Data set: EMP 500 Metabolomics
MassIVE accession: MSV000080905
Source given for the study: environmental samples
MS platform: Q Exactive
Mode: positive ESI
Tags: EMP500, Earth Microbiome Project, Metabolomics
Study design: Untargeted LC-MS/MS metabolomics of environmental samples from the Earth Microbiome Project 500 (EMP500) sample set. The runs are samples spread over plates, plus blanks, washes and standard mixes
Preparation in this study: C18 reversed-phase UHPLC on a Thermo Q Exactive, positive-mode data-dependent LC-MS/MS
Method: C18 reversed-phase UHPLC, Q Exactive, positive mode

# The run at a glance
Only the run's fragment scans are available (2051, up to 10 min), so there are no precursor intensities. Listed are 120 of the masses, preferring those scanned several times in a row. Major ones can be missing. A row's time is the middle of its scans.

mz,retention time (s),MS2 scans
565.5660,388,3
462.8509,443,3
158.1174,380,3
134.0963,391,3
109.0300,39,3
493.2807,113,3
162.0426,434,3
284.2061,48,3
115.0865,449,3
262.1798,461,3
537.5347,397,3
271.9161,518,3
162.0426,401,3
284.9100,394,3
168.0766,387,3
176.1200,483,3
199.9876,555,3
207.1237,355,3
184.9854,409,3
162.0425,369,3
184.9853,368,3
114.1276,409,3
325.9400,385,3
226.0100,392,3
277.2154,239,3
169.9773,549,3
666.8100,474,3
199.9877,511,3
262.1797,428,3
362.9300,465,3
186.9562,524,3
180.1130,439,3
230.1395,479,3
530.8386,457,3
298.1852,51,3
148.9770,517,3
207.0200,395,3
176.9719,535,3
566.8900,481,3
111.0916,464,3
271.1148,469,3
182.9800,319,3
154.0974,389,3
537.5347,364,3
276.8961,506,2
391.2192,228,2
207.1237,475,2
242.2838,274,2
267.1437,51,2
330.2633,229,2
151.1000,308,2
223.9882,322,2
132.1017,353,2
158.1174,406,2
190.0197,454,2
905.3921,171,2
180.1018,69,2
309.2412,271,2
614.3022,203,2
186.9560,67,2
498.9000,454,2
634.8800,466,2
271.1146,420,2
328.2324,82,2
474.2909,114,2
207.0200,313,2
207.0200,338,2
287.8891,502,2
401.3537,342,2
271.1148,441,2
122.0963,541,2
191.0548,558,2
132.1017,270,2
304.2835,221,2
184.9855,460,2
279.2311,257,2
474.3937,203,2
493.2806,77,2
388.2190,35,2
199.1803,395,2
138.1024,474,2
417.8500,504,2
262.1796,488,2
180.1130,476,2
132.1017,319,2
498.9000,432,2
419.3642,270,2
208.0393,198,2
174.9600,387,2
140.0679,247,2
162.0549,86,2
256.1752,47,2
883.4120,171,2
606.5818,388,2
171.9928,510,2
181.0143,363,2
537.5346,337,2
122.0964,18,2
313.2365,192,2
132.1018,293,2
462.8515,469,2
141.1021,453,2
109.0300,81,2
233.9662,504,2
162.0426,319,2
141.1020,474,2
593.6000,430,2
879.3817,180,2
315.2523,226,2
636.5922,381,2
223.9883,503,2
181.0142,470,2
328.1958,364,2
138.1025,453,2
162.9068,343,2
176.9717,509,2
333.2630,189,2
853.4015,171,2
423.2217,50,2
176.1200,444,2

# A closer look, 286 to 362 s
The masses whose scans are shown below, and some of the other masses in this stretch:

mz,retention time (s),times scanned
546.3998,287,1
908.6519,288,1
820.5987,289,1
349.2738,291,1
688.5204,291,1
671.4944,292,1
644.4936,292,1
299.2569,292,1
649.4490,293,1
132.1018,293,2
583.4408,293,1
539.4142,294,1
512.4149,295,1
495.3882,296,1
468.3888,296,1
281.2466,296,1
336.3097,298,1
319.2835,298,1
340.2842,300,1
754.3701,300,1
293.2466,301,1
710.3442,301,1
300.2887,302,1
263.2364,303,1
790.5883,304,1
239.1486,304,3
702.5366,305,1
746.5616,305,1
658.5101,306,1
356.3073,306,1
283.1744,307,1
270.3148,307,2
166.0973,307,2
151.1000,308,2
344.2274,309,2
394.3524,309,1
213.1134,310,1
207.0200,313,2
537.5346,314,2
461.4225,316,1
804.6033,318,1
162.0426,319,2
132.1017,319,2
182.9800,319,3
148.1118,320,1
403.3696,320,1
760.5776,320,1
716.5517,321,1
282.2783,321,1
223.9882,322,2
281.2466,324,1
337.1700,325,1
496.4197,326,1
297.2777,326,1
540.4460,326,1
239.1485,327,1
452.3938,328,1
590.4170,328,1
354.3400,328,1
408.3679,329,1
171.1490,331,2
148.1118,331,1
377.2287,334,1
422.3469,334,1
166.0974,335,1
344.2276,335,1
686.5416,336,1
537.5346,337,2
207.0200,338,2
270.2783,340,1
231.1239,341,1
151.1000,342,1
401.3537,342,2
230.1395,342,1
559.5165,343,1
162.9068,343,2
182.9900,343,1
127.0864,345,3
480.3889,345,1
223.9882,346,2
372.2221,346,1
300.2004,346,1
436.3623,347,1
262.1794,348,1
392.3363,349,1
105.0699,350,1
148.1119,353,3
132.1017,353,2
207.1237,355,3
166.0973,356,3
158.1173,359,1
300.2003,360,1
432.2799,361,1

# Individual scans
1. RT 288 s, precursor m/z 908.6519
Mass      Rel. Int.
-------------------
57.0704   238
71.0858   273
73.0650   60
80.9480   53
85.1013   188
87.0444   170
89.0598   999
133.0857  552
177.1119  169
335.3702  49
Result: Tentatively CCCCCCCCCCCCOCCOCCOCCOCCOCCOCCOCCOCCOCCOCCOCCOCCOCCOCCOCCOCCO or a related isomer (C44H90O17, [M+NH4]+).
Peak formulas, by exact mass: 177.1119 C8H17O4+ | 133.0857 C6H13O3+ | 89.0598 C4H9O2+ | 87.0444 C4H7O2+ | 85.1013 C6H13+ | 73.0650 C4H9O+ | 71.0858 C5H11+ | 57.0704 C4H9+
Ranked candidates for C44H90O17 [M+NH4]+: CCCCCCCCCCCCOCCOCCOCCOCCOCCOCCOCCOCCOCCOCCOCCOCCOCCOCCOCCOCCO, p=0.25 | something else, p=0.75

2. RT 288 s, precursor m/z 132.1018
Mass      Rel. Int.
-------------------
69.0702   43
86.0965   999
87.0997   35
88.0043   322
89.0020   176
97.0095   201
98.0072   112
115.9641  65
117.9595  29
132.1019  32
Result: Likely formula C6H13NO2 ([M+H]+, ion C6H14NO2+). Likely class: Carboxylic acids and derivatives.
Peak formulas, by exact mass: 132.1019 precursor | 86.0965 C5H12N+ loss of CH2O2 | 69.0702 C5H9+ loss of CH5NO2
Ranked candidates for C6H13NO2 [M+H]+: Leucine, CC(C)CC(N)C(=O)O, p=0.13 | Isoleucine, CCC(C)C(N)C(=O)O, p=0.06 | Norleucine, CCCCC(N)C(=O)O, p=0.04 | something else, p=0.77

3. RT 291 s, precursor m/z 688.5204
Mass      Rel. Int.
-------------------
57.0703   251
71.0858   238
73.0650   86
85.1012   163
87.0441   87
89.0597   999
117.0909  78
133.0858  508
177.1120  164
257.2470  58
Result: Tentatively CCCCCCCCCCCCOCCOCCOCCOCCOCCOCCOCCOCCOCCOCCOCCO or a related isomer (C34H70O12, [M+NH4]+). Likely class: Organooxygen compounds.
Peak formulas, by exact mass: 257.2470 C16H33O2+ | 177.1120 C8H17O4+ | 133.0858 C6H13O3+ | 117.0909 C6H13O2+ | 89.0597 C4H9O2+ | 87.0441 C4H7O2+ | 85.1012 C6H13+ | 73.0650 C4H9O+ | 71.0858 C5H11+ | 57.0703 C4H9+

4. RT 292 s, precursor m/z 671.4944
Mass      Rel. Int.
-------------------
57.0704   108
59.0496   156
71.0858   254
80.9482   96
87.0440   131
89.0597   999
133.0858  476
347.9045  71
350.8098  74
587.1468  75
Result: Comes out with scan 3, and together they fit one molecule, C34H70O12, as [M+NH4]+ there and [M+H]+ here. That would make the ion C34H71O12+.
Peak formulas, by exact mass: 133.0858 C6H13O3+ | 89.0597 C4H9O2+ | 87.0440 C4H7O2+ | 71.0858 C5H11+ | 59.0496 C3H7O+ | 57.0704 C4H9+
Ranked candidates for C34H70O12 [M+H]+: CCCCCCCCCCCCOCCOCCOCCOCCOCCOCCOCCOCCOCCOCCOCCO, p=0.52 | something else, p=0.48

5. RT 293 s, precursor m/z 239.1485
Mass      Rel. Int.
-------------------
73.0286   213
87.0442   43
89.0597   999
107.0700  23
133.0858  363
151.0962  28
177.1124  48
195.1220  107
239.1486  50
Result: The ion is C10H23O6+. Likely class: Organooxygen compounds.
Peak formulas, by exact mass: 239.1486 precursor | 195.1220 C8H19O5+ loss of C2H4O | 177.1124 C8H17O4+ loss of C2H6O2 | 133.0858 C6H13O3+ | 89.0597 C4H9O2+ | 87.0442 C4H7O2+ | 73.0286 C3H5O2+

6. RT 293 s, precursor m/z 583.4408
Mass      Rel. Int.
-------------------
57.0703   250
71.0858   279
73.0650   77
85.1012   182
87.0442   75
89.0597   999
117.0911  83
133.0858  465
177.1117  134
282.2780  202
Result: Likely Polidocanol, CCCCCCCCCCCCOCCOCCOCCOCCOCCOCCOCCOCCOCCO or a close isomer (C30H62O10, [M+H]+). Likely class: Organooxygen compounds.
Peak formulas, by exact mass: 177.1117 C8H17O4+ | 133.0858 C6H13O3+ | 117.0911 C6H13O2+ | 89.0597 C4H9O2+ | 87.0442 C4H7O2+ | 85.1012 C6H13+ | 73.0650 C4H9O+ | 71.0858 C5H11+ | 57.0703 C4H9+

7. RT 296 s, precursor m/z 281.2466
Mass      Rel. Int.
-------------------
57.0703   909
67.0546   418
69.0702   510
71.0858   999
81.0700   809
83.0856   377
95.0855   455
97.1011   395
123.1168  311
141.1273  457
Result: The ion is C18H33O2+. Likely class: Fatty Acyls.
Peak formulas, by exact mass: 141.1273 C9H17O+ | 123.1168 C9H15+ | 97.1011 C7H13+ | 95.0855 C7H11+ | 83.0856 C6H11+ | 81.0700 C6H9+ | 71.0858 C5H11+ | 69.0702 C5H9+ | 67.0546 C5H7+ | 57.0703 C4H9+

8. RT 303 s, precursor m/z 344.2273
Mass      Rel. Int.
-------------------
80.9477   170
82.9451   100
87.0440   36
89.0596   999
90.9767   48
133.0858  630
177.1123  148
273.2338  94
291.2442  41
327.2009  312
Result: [M+NH4]+ of C14H30O8: heptaethylene glycol, OCCOCCOCCOCCOCCOCCOCCO. Likely class: Organooxygen compounds.
Peak formulas, by exact mass: 327.2009 C14H31O8+ loss of NH3 | 177.1123 C8H17O4+ | 133.0858 C6H13O3+ | 89.0596 C4H9O2+
Ranked candidates for C14H30O8 [M+NH4]+: heptaethylene glycol, OCCOCCOCCOCCOCCOCCOCCO, p=0.93 | something else, p=0.07

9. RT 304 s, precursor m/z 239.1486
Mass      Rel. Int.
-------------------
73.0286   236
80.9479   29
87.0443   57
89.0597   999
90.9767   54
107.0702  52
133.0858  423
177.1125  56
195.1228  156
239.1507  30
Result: The ion is C10H23O6+. Likely class: Organooxygen compounds. Possibly formed in the source.
Peak formulas, by exact mass: 239.1507 precursor | 195.1228 C8H19O5+ loss of C2H4O | 177.1125 C8H17O4+ loss of C2H6O2 | 133.0858 C6H13O3+ | 107.0702 C4H11O3+ | 89.0597 C4H9O2+ | 87.0443 C4H7O2+ | 73.0286 C3H5O2+

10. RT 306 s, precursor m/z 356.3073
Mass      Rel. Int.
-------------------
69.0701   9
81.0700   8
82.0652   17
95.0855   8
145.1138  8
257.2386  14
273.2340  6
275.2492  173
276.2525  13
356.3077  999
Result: Fragments with one fitting formula: 82.0652 C5H8N+, 69.0701 C5H9+.

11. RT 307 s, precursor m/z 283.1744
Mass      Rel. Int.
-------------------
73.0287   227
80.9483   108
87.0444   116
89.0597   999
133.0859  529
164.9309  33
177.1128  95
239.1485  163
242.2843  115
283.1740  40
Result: Tentative: Hexaethylene glycol (C12H26O7, [M+H]+), OCCOCCOCCOCCOCCOCCO, or a close isomer. Class: Organooxygen compounds.
Peak formulas, by exact mass: 283.1740 precursor | 239.1485 C10H23O6+ loss of C2H4O | 177.1128 C8H17O4+ | 133.0859 C6H13O3+ | 89.0597 C4H9O2+ | 87.0444 C4H7O2+

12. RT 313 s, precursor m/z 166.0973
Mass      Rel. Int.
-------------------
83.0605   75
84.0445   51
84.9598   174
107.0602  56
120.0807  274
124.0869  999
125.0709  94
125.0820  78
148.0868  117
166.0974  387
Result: Likely formula C8H11N3O ([M+H]+, ion C8H12N3O+).
Peak formulas, by exact mass: 166.0974 precursor | 148.0868 C8H10N3+ loss of H2O | 125.0709 C6H9N2O+ loss of C2H3N | 124.0869 C6H10N3+ loss of C2H2O | 107.0602 C6H7N2+ loss of C2H5NO | 84.0445 C4H6NO+ loss of C4H6N2 | 83.0605 C4H7N2+ loss of C4H5NO

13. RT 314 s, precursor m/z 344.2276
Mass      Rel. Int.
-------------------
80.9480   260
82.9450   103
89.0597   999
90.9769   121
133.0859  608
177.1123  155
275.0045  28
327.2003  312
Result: [M+NH4]+ of C14H30O8: heptaethylene glycol, OCCOCCOCCOCCOCCOCCOCCO. Likely class: Organooxygen compounds.
Peak formulas, by exact mass: 327.2003 C14H31O8+ loss of NH3 | 177.1123 C8H17O4+ | 133.0859 C6H13O3+ | 89.0597 C4H9O2+
Ranked candidates for C14H30O8 [M+NH4]+: heptaethylene glycol, OCCOCCOCCOCCOCCOCCOCCO, p=0.93 | something else, p=0.07

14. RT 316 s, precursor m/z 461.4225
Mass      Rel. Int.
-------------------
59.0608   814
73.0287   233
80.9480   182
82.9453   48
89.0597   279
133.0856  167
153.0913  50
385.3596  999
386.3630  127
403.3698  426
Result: Fragments with one fitting formula: 89.0597 C4H9O2+, 73.0287 C3H5O2+, 59.0608 C2H7N2+. Possible markers: 89.0597 (polyethylene glycol unit).

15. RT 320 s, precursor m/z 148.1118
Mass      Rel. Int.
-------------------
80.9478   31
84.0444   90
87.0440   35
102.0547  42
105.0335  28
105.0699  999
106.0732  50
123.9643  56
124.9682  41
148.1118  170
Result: The ion is C10H14N+.
Peak formulas, by exact mass: 148.1118 precursor | 105.0699 C8H9+ loss of C2H5N

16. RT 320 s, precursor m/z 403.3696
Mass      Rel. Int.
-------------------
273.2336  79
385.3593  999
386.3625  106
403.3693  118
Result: Likely formula C24H51O2P ([M+H]+, ion C24H52O2P+).

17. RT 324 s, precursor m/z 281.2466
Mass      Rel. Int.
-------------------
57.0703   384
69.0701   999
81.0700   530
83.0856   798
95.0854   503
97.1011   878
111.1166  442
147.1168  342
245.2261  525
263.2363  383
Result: The ion is C18H33O2+. Likely class: Fatty Acyls.
Peak formulas, by exact mass: 263.2363 C18H31O+ loss of H2O | 245.2261 C18H29+ loss of 2 H2O | 147.1168 C11H15+ | 111.1166 C8H15+ | 97.1011 C7H13+ | 95.0854 C7H11+ | 83.0856 C6H11+ | 81.0700 C6H9+ | 69.0701 C5H9+ | 57.0703 C4H9+

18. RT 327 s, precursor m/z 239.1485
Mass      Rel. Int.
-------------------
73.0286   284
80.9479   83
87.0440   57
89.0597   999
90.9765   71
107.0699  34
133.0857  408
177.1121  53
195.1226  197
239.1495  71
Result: The ion is C10H23O6+. Likely class: Organooxygen compounds. Possibly formed in the source.
Peak formulas, by exact mass: 239.1495 precursor | 195.1226 C8H19O5+ loss of C2H4O | 177.1121 C8H17O4+ loss of C2H6O2 | 133.0857 C6H13O3+ | 89.0597 C4H9O2+ | 87.0440 C4H7O2+ | 73.0286 C3H5O2+

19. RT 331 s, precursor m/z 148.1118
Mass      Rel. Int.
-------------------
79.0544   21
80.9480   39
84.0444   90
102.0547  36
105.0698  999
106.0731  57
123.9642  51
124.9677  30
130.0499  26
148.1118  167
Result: The ion is C10H14N+.
Peak formulas, by exact mass: 148.1118 precursor | 105.0698 C8H9+ loss of C2H5N

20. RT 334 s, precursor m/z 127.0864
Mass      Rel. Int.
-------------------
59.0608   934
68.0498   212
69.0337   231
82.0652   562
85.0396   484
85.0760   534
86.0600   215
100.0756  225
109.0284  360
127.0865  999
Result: Likely formula C6H10N2O ([M+H]+, ion C6H11N2O+).
Peak formulas, by exact mass: 127.0865 precursor | 100.0756 C5H10NO+ loss of HCN | 86.0600 C4H8NO+ loss of C2H3N | 85.0760 C4H9N2+ loss of C2H2O | 85.0396 C3H5N2O+ loss of C3H6 | 82.0652 C5H8N+ loss of CH3NO | 69.0337 C4H5O+ loss of C2H6N2 | 68.0498 C4H6N+ loss of C2H5NO | 59.0608 C2H7N2+ loss of C4H4O
Ranked candidates for C6H10N2O [M+H]+: 2,4-dimethyl-4,5-dihydro-1H-pyrimidin-6-one, CC1=NC(C)CC(=O)N1, p=0.51 | 2,5-dimethyl-4,5-dihydro-1H-pyrimidin-6-one, CC1=NCC(C)C(=O)N1, p=0.12 | 2-methyl-1,4,5,6-tetrahydro-1,3-diazepin-7-one, CC1=NCCCC(=O)N1, p=0.05 | something else, p=0.32

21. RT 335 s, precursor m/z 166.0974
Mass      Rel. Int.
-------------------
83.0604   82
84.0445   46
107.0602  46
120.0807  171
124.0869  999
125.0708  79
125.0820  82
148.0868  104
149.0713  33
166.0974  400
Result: The ion is C8H12N3O+.
Peak formulas, by exact mass: 166.0974 precursor | 148.0868 C8H10N3+ loss of H2O | 125.0708 C6H9N2O+ loss of C2H3N | 124.0869 C6H10N3+ loss of C2H2O | 107.0602 C6H7N2+ loss of C2H5NO | 84.0445 C4H6NO+ loss of C4H6N2 | 83.0604 C4H7N2+ loss of C4H5NO

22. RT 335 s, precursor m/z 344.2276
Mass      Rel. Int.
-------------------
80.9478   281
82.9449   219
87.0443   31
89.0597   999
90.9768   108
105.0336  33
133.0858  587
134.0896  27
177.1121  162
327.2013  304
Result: [M+NH4]+ of C14H30O8: heptaethylene glycol, OCCOCCOCCOCCOCCOCCOCCO. Likely class: Organooxygen compounds.
Peak formulas, by exact mass: 327.2013 C14H31O8+ loss of NH3 | 177.1121 C8H17O4+ | 133.0858 C6H13O3+ | 89.0597 C4H9O2+
Ranked candidates for C14H30O8 [M+NH4]+: heptaethylene glycol, OCCOCCOCCOCCOCCOCCOCCO, p=0.93 | something else, p=0.07

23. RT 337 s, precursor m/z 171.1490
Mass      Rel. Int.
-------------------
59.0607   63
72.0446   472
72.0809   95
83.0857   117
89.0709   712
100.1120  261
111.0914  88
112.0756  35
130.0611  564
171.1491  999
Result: Likely formula C9H18N2O ([M+H]+, ion C9H19N2O+).
Peak formulas, by exact mass: 171.1491 precursor | 112.0756 C6H10NO+ loss of C3H9N | 111.0914 C6H11N2+ loss of C3H8O | 100.1120 C6H14N+ loss of C3H5NO | 89.0709 C3H9N2O+ loss of C6H10 | 83.0857 C6H11+ loss of C3H8N2O | 72.0809 C4H10N+ loss of C5H9NO | 72.0446 C3H6NO+ loss of C6H13N | 59.0607 C2H7N2+

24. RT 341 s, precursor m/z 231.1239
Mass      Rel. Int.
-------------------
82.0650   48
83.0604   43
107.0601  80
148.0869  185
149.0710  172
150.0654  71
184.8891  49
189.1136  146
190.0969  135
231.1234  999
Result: The ion is C12H15N4O+.
Peak formulas, by exact mass: 231.1234 precursor | 190.0969 C10H12N3O+ loss of C2H3N | 189.1136 C10H13N4+ loss of C2H2O | 150.0654 C7H8N3O+ loss of C5H7N | 149.0710 C8H9N2O+ loss of C4H6N2 | 148.0869 C8H10N3+ loss of C4H5NO | 107.0601 C6H7N2+ | 83.0604 C4H7N2+ | 82.0650 C5H8N+

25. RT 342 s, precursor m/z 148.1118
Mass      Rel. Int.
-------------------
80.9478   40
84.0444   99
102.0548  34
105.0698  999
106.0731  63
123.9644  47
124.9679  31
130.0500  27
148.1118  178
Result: The ion is C10H14N+.
Peak formulas, by exact mass: 148.1118 precursor | 105.0698 C8H9+ loss of C2H5N

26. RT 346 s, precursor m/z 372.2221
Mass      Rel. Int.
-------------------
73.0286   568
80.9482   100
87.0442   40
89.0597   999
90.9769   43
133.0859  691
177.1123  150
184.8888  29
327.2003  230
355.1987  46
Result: Likely formula C15H30O9 ([M+NH4]+, ion C15H34NO9+). Likely class: Carboxylic acids and derivatives.
Peak formulas, by exact mass: 327.2003 C14H31O8+ loss of CH3NO | 177.1123 C8H17O4+ | 133.0859 C6H13O3+ | 89.0597 C4H9O2+ | 73.0286 C3H5O2+
Ranked candidates for C15H30O9 [M+NH4]+: O=COCCOCCOCCOCCOCCOCCOCCO (in silico), p=0.22 | O=C(O)CCOCCOCCOCCOCCOCCOCCO, p=0.05 | something else, p=0.73

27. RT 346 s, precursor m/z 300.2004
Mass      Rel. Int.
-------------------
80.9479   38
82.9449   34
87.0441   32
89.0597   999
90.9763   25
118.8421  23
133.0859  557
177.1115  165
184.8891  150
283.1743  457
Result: [M+NH4]+ of C12H26O7: Hexaethylene glycol, OCCOCCOCCOCCOCCOCCO. Likely class: Organooxygen compounds.
Peak formulas, by exact mass: 283.1743 C12H27O7+ loss of NH3 | 133.0859 C6H13O3+ | 89.0597 C4H9O2+
Ranked candidates for C12H26O7 [M+NH4]+: Hexaethylene glycol, OCCOCCOCCOCCOCCOCCO, p=0.93 | something else, p=0.07

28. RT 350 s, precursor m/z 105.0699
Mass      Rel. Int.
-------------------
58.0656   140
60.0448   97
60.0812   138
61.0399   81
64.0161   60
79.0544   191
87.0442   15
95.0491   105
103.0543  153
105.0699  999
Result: The ion is C8H9+. Possibly formed in the source.

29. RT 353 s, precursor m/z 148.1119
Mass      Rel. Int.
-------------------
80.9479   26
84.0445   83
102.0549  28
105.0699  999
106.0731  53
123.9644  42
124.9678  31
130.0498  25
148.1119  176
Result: The ion is C10H14N+.
Peak formulas, by exact mass: 148.1119 precursor | 105.0699 C8H9+ loss of C2H5N

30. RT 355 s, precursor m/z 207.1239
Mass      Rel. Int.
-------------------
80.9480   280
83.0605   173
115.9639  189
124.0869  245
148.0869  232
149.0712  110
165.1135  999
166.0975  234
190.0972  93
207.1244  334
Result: The ion is C10H15N4O+.
Peak formulas, by exact mass: 207.1244 precursor | 190.0972 C10H12N3O+ loss of NH3 | 166.0975 C8H12N3O+ loss of C2H3N | 165.1135 C8H13N4+ loss of C2H2O | 149.0712 C8H9N2O+ loss of C2H6N2 | 148.0869 C8H10N3+ loss of C2H5NO | 124.0869 C6H10N3+ loss of C4H5NO | 83.0605 C4H7N2+

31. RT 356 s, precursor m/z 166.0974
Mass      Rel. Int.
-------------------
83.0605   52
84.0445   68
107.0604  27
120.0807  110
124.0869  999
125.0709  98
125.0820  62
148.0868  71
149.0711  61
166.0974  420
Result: The ion is C8H12N3O+.
Peak formulas, by exact mass: 166.0974 precursor | 149.0711 C8H9N2O+ loss of NH3 | 148.0868 C8H10N3+ loss of H2O | 125.0709 C6H9N2O+ loss of C2H3N | 124.0869 C6H10N3+ loss of C2H2O | 84.0445 C4H6NO+ loss of C4H6N2 | 83.0605 C4H7N2+ loss of C4H5NO

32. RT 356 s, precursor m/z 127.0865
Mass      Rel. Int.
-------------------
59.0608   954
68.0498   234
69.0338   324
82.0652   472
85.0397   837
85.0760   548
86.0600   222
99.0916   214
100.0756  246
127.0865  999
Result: The ion is C6H11N2O+.
Peak formulas, by exact mass: 127.0865 precursor | 100.0756 C5H10NO+ loss of HCN | 99.0916 C5H11N2+ loss of CO | 86.0600 C4H8NO+ loss of C2H3N | 85.0760 C4H9N2+ loss of C2H2O | 85.0397 C3H5N2O+ loss of C3H6 | 82.0652 C5H8N+ loss of CH3NO | 69.0338 C4H5O+ loss of C2H6N2 | 68.0498 C4H6N+ loss of C2H5NO | 59.0608 C2H7N2+ loss of C4H4O

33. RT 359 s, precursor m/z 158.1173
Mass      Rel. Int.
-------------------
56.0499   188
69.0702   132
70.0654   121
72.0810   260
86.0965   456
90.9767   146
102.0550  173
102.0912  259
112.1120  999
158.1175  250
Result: Likely formula C8H15NO2 ([M+H]+, ion C8H16NO2+). Likely class: Carboxylic acids and derivatives.
Peak formulas, by exact mass: 158.1175 precursor | 112.1120 C7H14N+ loss of CH2O2 | 102.0912 C5H12NO+ loss of C3H4O | 102.0550 C4H8NO2+ loss of C4H8 | 86.0965 C5H12N+ loss of C3H4O2 | 72.0810 C4H10N+ loss of C4H6O2 | 70.0654 C4H8N+ loss of C4H8O2 | 69.0702 C5H9+ loss of C3H7NO2 | 56.0499 C3H6N+

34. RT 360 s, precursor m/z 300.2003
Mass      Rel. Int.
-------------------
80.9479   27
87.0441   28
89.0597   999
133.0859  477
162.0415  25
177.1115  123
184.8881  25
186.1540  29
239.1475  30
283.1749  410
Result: [M+NH4]+ of C12H26O7: Hexaethylene glycol, OCCOCCOCCOCCOCCOCCO. Likely class: Organooxygen compounds.
Peak formulas, by exact mass: 283.1749 C12H27O7+ loss of NH3 | 133.0859 C6H13O3+ | 89.0597 C4H9O2+
Ranked candidates for C12H26O7 [M+NH4]+: Hexaethylene glycol, OCCOCCOCCOCCOCCOCCO, p=0.94 | something else, p=0.06

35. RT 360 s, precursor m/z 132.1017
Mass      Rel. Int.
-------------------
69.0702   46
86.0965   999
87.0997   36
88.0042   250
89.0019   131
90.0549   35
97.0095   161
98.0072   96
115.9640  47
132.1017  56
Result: Likely formula C6H13NO2 ([M+H]+, ion C6H14NO2+). Likely class: Carboxylic acids and derivatives.
Peak formulas, by exact mass: 132.1017 precursor | 86.0965 C5H12N+ loss of CH2O2 | 69.0702 C5H9+ loss of CH5NO2
Ranked candidates for C6H13NO2 [M+H]+: Leucine, CC(C)CC(N)C(=O)O, p=0.13 | Isoleucine, CCC(C)C(N)C(=O)O, p=0.06 | Norleucine, CCCCC(N)C(=O)O, p=0.04 | something else, p=0.77

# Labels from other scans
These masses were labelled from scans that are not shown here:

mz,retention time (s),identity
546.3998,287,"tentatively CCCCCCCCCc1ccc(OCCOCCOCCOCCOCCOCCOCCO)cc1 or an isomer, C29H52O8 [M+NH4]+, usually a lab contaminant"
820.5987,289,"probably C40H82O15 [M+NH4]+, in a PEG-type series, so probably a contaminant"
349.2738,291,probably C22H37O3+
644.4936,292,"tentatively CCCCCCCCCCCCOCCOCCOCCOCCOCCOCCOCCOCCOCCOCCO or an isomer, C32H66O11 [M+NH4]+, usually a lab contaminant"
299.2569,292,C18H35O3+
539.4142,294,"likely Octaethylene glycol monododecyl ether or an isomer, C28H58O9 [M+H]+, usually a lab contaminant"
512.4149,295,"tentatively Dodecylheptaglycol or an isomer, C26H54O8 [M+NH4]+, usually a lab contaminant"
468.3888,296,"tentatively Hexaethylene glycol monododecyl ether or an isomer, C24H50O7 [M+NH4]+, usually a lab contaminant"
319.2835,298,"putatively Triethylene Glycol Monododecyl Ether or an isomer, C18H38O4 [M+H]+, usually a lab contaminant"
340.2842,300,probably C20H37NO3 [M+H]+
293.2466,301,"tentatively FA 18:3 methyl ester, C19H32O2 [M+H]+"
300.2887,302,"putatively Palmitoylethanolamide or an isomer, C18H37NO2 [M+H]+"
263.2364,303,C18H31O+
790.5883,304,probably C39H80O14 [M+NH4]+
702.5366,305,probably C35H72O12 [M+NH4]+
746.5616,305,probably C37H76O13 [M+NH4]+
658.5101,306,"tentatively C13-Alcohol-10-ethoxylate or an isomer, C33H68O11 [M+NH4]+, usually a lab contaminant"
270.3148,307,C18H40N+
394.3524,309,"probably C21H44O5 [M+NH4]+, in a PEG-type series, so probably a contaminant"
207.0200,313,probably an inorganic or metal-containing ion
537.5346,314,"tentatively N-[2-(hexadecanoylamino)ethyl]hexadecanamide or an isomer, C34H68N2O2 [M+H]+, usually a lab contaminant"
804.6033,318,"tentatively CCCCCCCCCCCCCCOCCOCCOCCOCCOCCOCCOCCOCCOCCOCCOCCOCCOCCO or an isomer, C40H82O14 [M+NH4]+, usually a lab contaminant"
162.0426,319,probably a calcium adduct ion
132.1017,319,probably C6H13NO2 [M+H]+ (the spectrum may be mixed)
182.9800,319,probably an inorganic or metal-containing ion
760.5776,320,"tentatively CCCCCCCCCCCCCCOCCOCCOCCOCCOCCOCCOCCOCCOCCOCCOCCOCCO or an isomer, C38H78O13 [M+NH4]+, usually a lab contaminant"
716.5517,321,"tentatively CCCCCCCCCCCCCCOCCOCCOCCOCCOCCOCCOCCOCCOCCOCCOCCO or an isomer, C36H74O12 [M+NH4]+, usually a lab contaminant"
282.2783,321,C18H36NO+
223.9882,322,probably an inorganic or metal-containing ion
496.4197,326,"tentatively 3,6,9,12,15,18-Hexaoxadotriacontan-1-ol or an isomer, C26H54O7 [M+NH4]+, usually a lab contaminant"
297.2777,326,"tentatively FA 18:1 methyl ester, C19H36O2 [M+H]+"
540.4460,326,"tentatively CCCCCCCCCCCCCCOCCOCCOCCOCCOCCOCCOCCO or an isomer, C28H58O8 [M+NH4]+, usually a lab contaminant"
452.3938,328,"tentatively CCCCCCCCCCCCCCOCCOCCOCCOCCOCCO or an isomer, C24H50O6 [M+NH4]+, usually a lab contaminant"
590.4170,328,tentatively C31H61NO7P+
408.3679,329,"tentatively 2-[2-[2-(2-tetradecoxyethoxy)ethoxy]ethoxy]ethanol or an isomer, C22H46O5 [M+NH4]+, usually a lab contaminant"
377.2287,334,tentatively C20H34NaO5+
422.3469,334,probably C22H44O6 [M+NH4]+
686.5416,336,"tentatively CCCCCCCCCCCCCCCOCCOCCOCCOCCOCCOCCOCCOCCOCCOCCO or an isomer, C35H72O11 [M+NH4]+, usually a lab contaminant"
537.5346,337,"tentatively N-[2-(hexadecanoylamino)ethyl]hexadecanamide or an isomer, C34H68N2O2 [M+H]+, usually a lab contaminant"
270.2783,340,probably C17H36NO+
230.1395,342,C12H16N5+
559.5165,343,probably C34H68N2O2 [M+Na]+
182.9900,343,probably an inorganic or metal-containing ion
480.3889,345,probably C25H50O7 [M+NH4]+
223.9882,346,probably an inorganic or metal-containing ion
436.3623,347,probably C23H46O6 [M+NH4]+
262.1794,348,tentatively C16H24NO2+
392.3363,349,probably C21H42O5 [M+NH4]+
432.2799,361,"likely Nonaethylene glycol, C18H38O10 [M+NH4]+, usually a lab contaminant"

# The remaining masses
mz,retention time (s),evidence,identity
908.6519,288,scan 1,"tentatively CCCCCCCCCCCCOCCOCCOCCOCCOCCOCCOCCOCCOCCOCCOCCOCCOCCOCCOCCOCCO or an isomer, C44H90O17 [M+NH4]+, usually a lab contaminant"
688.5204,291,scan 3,"tentatively CCCCCCCCCCCCOCCOCCOCCOCCOCCOCCOCCOCCOCCOCCOCCO or an isomer, C34H70O12 [M+NH4]+, usually a lab contaminant"
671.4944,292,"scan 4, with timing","probably [M+H]+ of the molecule that gives 688.5204 (C34H70O12), usually a lab contaminant"
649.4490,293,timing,"probably [M+Na]+ of the molecule that gives 644.4936 (tentatively CCCCCCCCCCCCOCCOCCOCCOCCOCCOCCOCCOCCOCCOCCO or an isomer), usually a lab contaminant"
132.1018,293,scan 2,probably C6H13NO2 [M+H]+
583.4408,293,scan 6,"likely Polidocanol or an isomer, C30H62O10 [M+H]+, usually a lab contaminant"
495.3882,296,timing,"probably [M+H]+ of the molecule that gives 512.4149 (tentatively Dodecylheptaglycol or an isomer), usually a lab contaminant"
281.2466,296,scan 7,C18H33O2+
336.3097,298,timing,"probably [M+NH4]+ of the molecule that gives 319.2835 (putatively Triethylene Glycol Monododecyl Ether or an isomer), usually a lab contaminant"
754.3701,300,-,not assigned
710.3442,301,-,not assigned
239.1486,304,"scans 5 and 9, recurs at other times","C10H23O6+ (perhaps background, or a peak's tail)"
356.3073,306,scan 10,not assigned
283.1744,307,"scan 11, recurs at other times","tentatively Hexaethylene glycol or an isomer, C12H26O7 [M+H]+, usually a lab contaminant (perhaps background, or a peak's tail)"
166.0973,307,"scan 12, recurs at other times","probably C8H11N3O [M+H]+ (perhaps background, or a peak's tail)"
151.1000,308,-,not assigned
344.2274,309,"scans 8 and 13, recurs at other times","heptaethylene glycol, C14H30O8 [M+NH4]+, usually a lab contaminant (perhaps background, or a peak's tail)"
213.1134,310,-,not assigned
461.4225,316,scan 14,not assigned
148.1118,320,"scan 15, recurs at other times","C10H14N+ (perhaps background, or a peak's tail)"
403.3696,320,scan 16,probably C24H51O2P [M+H]+
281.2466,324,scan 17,C18H33O2+
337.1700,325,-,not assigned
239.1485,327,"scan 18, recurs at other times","C10H23O6+ (perhaps background, or a peak's tail)"
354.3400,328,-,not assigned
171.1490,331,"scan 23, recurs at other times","probably C9H18N2O [M+H]+ (perhaps background, or a peak's tail)"
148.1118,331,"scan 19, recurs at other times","C10H14N+ (perhaps background, or a peak's tail)"
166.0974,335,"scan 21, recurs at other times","C8H12N3O+ (perhaps background, or a peak's tail)"
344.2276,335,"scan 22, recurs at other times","heptaethylene glycol, C14H30O8 [M+NH4]+, usually a lab contaminant (perhaps background, or a peak's tail)"
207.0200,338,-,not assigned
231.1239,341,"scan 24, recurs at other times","C12H15N4O+ (perhaps background, or a peak's tail)"
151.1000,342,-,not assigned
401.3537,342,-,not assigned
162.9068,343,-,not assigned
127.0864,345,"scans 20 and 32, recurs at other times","probably C6H10N2O [M+H]+ (perhaps background, or a peak's tail)"
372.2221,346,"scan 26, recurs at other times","probably C15H30O9 [M+NH4]+ (perhaps background, or a peak's tail)"
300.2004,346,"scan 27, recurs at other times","Hexaethylene glycol, C12H26O7 [M+NH4]+, usually a lab contaminant (perhaps background, or a peak's tail)"
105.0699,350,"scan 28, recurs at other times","probably C8H9+ (perhaps background, or a peak's tail)"
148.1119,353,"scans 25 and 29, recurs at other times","C10H14N+ (perhaps background, or a peak's tail)"
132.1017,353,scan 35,probably C6H13NO2 [M+H]+
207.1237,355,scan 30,C10H15N4O+
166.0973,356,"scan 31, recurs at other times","C8H12N3O+ (perhaps background, or a peak's tail)"
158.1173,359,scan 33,probably C8H15NO2 [M+H]+
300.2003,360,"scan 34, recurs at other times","Hexaethylene glycol, C12H26O7 [M+NH4]+, usually a lab contaminant (perhaps background, or a peak's tail)"

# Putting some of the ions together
- At 291 s, 2 masses probably come from one molecule, tentatively CCCCCCCCCCCCOCCOCCOCCOCCOCCOCCOCCOCCOCCOCCOCCO or an isomer (C34H70O12), usually a lab contaminant: 688.5204 [M+NH4]+ and 671.4944 [M+H]+.
- At 292 s, 2 masses probably come from one molecule, tentatively CCCCCCCCCCCCOCCOCCOCCOCCOCCOCCOCCOCCOCCOCCO or an isomer (C32H66O11), usually a lab contaminant: 644.4936 [M+NH4]+ and 649.4490 [M+Na]+.
- At 295 s, 2 masses probably come from one molecule, tentatively Dodecylheptaglycol or an isomer (C26H54O8), usually a lab contaminant: 512.4149 [M+NH4]+ and 495.3882 [M+H]+.
- At 298 s, 2 masses probably come from one molecule, putatively Triethylene Glycol Monododecyl Ether or an isomer (C18H38O4), usually a lab contaminant: 319.2835 [M+H]+ and 336.3097 [M+NH4]+.